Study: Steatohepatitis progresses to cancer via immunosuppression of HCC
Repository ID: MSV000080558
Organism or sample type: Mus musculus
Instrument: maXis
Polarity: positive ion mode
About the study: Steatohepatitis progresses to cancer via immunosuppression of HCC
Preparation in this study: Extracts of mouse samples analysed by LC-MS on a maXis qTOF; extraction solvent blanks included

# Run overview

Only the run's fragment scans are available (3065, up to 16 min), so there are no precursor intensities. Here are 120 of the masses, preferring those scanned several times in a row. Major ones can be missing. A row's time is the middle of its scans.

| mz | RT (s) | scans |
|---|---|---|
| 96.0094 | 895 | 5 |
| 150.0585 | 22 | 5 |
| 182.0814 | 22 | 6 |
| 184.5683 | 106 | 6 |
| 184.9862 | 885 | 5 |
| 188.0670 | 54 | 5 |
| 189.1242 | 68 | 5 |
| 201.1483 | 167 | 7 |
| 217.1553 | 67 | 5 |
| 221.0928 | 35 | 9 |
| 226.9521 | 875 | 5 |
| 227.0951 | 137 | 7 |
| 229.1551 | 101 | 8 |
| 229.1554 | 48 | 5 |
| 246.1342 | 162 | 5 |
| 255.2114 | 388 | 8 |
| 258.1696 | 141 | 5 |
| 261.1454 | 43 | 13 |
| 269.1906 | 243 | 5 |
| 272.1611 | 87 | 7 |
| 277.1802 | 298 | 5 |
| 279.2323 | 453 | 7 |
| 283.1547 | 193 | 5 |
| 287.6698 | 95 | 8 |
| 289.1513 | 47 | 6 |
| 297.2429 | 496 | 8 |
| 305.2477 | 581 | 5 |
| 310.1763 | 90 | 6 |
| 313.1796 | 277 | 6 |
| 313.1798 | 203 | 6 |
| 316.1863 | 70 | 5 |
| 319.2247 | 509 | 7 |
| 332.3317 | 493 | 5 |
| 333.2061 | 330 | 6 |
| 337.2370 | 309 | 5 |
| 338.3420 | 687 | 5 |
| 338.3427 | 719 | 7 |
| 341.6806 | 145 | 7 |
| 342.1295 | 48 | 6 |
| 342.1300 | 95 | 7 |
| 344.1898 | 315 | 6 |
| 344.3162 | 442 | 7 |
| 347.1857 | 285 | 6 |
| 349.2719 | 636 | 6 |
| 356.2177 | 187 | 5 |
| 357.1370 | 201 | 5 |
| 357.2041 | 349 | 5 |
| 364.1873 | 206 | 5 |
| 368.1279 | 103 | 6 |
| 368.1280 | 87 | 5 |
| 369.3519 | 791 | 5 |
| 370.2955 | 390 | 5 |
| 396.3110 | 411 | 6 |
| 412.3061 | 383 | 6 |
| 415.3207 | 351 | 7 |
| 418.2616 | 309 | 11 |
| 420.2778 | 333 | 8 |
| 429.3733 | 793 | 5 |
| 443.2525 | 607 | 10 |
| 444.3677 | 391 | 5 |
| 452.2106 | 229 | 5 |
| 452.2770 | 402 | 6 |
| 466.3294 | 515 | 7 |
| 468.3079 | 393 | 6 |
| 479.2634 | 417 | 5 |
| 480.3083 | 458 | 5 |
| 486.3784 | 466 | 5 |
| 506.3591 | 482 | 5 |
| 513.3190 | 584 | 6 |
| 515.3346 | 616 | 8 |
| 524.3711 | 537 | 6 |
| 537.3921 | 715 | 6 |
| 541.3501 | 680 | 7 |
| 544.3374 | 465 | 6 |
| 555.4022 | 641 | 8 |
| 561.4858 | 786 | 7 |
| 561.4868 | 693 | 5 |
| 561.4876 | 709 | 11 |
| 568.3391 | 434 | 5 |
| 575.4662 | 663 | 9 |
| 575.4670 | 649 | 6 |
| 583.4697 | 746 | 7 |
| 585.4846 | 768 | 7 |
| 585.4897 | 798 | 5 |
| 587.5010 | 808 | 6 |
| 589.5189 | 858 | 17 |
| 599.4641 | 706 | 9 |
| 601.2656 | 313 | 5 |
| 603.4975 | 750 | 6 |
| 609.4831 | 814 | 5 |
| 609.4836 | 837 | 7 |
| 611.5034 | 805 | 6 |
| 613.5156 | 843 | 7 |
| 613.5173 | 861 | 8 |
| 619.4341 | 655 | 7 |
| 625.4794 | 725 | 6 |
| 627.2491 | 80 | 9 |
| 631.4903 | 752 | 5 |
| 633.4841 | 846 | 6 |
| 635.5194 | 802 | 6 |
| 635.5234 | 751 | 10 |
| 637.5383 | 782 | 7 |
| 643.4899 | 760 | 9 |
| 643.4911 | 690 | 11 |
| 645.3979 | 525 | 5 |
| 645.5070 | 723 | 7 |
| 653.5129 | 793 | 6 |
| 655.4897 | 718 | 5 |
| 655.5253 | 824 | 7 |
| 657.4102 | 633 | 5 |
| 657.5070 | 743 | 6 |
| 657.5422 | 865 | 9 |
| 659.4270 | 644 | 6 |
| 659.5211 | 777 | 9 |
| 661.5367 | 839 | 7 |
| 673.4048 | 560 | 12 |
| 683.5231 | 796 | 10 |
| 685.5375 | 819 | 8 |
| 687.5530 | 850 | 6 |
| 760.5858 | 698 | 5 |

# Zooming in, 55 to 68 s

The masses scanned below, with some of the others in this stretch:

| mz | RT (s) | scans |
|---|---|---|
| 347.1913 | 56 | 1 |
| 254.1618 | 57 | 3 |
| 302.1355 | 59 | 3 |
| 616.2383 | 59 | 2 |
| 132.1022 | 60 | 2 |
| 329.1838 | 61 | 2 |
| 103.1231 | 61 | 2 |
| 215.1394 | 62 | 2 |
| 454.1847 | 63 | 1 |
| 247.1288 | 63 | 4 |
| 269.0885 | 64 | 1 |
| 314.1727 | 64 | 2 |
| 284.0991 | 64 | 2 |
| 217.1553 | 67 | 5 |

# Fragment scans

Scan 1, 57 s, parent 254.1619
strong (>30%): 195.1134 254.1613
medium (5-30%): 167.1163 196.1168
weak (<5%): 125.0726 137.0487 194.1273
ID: C11H20N5O2+; most likely C11H19N5O2 as [M+H]+. No structure assigned. Estimated probability 0.86. Class: Carboxylic acids and derivatives. This scan alone may not settle the call.
Possible structures for C11H19N5O2 [M+H]+ (probability):
  Verpacamide A, NC(N)=NCCCC1NC(=O)C2CCCN2C1=O 0.41
  none of these 0.59
Annotated peaks:
  m/z 195.1134 C10H15N2O2+ (CH5N3 lost)
  m/z 254.1613 C11H20N5O2+ (precursor)

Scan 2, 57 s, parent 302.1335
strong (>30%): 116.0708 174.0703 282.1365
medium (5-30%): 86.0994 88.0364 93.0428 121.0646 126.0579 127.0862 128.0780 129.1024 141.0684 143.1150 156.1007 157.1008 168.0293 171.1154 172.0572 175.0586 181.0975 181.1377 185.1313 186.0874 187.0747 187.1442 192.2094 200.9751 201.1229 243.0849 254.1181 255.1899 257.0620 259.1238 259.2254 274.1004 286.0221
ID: Best ion formula, uncertain: C12H20N3O6+. This scan alone may not settle the call.

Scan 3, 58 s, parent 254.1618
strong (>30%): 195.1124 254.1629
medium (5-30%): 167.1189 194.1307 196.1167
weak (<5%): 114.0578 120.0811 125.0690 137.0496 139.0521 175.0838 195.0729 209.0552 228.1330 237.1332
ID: C11H20N5O2+; most likely C11H19N5O2 as [M+H]+. No structure assigned. Estimated probability 0.86. Class: Carboxylic acids and derivatives. This scan alone may not settle the call.
Possible structures for C11H19N5O2 [M+H]+ (probability):
  Verpacamide A, NC(N)=NCCCC1NC(=O)C2CCCN2C1=O 0.41
  none of these 0.59
Annotated peaks:
  m/z 120.0811 C8H10N+
  m/z 167.1189 C9H15N2O+ (C2H5N3O lost)
  m/z 195.1124 C10H15N2O2+ (CH5N3 lost)
  m/z 254.1629 C11H20N5O2+ (precursor)

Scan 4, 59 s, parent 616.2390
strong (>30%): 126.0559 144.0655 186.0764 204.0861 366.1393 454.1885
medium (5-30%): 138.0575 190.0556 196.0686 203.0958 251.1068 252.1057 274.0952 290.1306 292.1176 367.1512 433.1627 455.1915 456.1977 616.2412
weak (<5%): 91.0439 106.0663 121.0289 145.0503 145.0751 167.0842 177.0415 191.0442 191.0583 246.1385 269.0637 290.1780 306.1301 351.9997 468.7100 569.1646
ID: Neutral losses: C6H10O5 to 454.1885. Small ions: 144.0655 C6H10NO3+, 126.0559 C6H8NO2+. No formula scored well. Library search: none.

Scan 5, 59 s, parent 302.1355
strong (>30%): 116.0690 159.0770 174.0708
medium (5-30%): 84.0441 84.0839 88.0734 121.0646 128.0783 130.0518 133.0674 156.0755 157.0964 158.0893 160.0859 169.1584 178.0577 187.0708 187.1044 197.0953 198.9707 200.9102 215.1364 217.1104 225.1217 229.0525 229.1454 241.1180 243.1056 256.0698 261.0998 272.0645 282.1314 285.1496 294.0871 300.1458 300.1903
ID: Best ion formula, uncertain: C12H20N3O6+. This scan alone may not settle the call.

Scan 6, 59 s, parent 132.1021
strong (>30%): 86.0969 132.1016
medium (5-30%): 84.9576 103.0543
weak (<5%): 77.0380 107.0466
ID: Tentatively Leucine, CC(C)CC(N)C(=O)O or a related isomer (C6H13NO2, [M+H]+). Estimated probability 0.60.
Annotated peaks:
  m/z 86.0969 C5H12N+ (CH2O2 lost)
  m/z 132.1016 C6H14NO2+ (precursor)

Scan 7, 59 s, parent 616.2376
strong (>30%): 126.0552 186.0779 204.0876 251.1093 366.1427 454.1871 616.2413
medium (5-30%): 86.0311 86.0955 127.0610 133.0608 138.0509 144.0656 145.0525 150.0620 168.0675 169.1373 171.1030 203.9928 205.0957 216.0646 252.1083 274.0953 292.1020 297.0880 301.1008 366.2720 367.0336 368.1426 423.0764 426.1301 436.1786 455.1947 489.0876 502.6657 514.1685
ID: Neutral losses: C6H10O5 to 454.1871. Small ions: 144.0656 C6H10NO3+, 126.0552 C6H8NO2+, 86.0955 C5H12N+. Commonly read as 86.0955 (leucine or isoleucine immonium), though other structures fit. No formula scored well. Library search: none.

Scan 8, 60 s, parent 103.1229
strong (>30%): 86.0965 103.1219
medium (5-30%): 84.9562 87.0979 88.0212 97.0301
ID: C5H15N2+; most likely C5H14N2 as [M+H]+. No structure assigned. Estimated probability 0.98. Class: Organonitrogen compounds.
Possible structures for C5H14N2 [M+H]+ (probability):
  Cadaverine, NCCCCCN 0.37
  Dimethylaminopropylamine, CN(C)CCCN 0.05
  none of these 0.58
Annotated peaks:
  m/z 86.0965 C5H12N+ (NH3 lost)
  m/z 103.1219 C5H15N2+ (precursor)

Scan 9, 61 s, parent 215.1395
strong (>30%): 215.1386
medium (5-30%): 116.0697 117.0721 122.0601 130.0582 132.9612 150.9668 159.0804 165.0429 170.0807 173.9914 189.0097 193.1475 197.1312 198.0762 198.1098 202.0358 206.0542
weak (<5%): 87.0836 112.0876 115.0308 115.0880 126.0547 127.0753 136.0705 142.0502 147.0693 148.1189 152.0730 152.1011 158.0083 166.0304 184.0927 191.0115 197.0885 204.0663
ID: Best ion formula, uncertain: C10H19N2O3+. This scan alone may not settle the call.

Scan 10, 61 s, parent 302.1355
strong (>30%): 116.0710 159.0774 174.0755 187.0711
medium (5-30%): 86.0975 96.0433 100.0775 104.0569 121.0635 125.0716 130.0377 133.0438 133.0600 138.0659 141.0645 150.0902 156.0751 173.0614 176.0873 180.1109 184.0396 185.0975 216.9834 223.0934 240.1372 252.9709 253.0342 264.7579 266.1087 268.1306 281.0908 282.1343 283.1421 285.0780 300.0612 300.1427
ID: Best ion formula, uncertain: C12H20N3O6+. This scan alone may not settle the call. Estimated probability 0.60.
Annotated peaks:
  m/z 116.0710 C5H10NO2+
  m/z 121.0635 C6H7N3+•
  m/z 125.0716 C6H9N2O+
  m/z 133.0600 C4H9N2O3+
  m/z 138.0659 C6H8N3O+
  m/z 159.0774 C6H11N2O3+
  m/z 174.0755 C7H12NO4+
  m/z 184.0396 C11H6NO2+
  m/z 187.0711 C7H11N2O4+
  m/z 223.0934 C7H15N2O6+ (C5H5N lost)

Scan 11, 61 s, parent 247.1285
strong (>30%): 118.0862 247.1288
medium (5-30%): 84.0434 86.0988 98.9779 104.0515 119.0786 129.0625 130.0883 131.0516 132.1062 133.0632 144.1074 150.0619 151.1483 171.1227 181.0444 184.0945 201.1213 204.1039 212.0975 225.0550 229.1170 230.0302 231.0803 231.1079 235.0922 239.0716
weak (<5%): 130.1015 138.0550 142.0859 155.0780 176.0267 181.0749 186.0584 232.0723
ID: Best ion formula, uncertain: C10H19N2O5+.

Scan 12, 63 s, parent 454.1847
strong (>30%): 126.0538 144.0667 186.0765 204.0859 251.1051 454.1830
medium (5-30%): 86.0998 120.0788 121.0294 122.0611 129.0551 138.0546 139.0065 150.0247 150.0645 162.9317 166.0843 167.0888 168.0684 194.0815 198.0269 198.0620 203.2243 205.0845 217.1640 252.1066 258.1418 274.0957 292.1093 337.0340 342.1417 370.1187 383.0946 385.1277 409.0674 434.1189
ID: Neutral losses: C8H13NO5 to 251.1051. Small ions: 129.0551 C6H9O3+. No formula scored well. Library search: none.

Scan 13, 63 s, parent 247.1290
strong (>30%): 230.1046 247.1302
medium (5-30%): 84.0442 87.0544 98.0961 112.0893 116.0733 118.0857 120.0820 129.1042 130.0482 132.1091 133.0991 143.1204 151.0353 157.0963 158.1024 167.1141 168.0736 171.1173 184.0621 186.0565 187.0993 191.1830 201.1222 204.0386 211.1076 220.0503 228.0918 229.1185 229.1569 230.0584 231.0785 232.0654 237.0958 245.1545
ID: Best ion formula, uncertain: C10H19N2O5+.

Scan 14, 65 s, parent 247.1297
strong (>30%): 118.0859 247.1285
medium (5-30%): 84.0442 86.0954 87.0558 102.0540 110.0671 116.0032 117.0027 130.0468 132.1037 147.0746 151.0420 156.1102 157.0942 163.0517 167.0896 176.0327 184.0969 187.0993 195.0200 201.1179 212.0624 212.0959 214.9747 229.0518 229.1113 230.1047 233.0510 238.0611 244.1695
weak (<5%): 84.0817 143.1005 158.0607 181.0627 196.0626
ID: C10H19N2O5+; most likely C10H18N2O5 as [M+H]+. No structure assigned.

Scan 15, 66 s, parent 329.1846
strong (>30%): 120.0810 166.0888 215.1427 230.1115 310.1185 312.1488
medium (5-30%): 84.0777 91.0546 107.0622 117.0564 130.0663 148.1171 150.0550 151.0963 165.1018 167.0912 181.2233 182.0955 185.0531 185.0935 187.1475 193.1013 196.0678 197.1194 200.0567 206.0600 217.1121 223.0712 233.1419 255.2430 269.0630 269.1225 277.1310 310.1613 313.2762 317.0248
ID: Small ions: 120.0810 C8H10N+, 91.0546 C7H7+. Commonly read as 120.0810 (phenylalanine immonium), 91.0546 (benzyl or tropylium), though other structures fit. No formula scored well. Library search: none.

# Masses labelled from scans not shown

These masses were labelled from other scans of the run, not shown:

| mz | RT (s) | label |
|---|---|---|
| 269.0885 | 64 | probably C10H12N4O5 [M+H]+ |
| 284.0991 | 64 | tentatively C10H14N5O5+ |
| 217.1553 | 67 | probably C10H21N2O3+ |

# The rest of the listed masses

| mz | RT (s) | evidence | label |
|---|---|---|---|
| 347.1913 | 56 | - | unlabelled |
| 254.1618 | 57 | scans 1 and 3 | probably C11H19N5O2 [M+H]+ |
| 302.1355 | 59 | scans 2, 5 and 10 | tentatively C12H20N3O6+ |
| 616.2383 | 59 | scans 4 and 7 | unlabelled |
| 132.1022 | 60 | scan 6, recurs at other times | tentatively Leucine or an isomer, C6H13NO2 [M+H]+ (perhaps background, or a peak's tail) |
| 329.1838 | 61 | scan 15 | unlabelled |
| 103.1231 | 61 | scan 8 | probably C5H14N2 [M+H]+ |
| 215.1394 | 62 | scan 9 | tentatively C10H19N2O3+ |
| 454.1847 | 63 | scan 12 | unlabelled |
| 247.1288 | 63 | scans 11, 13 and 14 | probably C10H18N2O5 [M+H]+ |
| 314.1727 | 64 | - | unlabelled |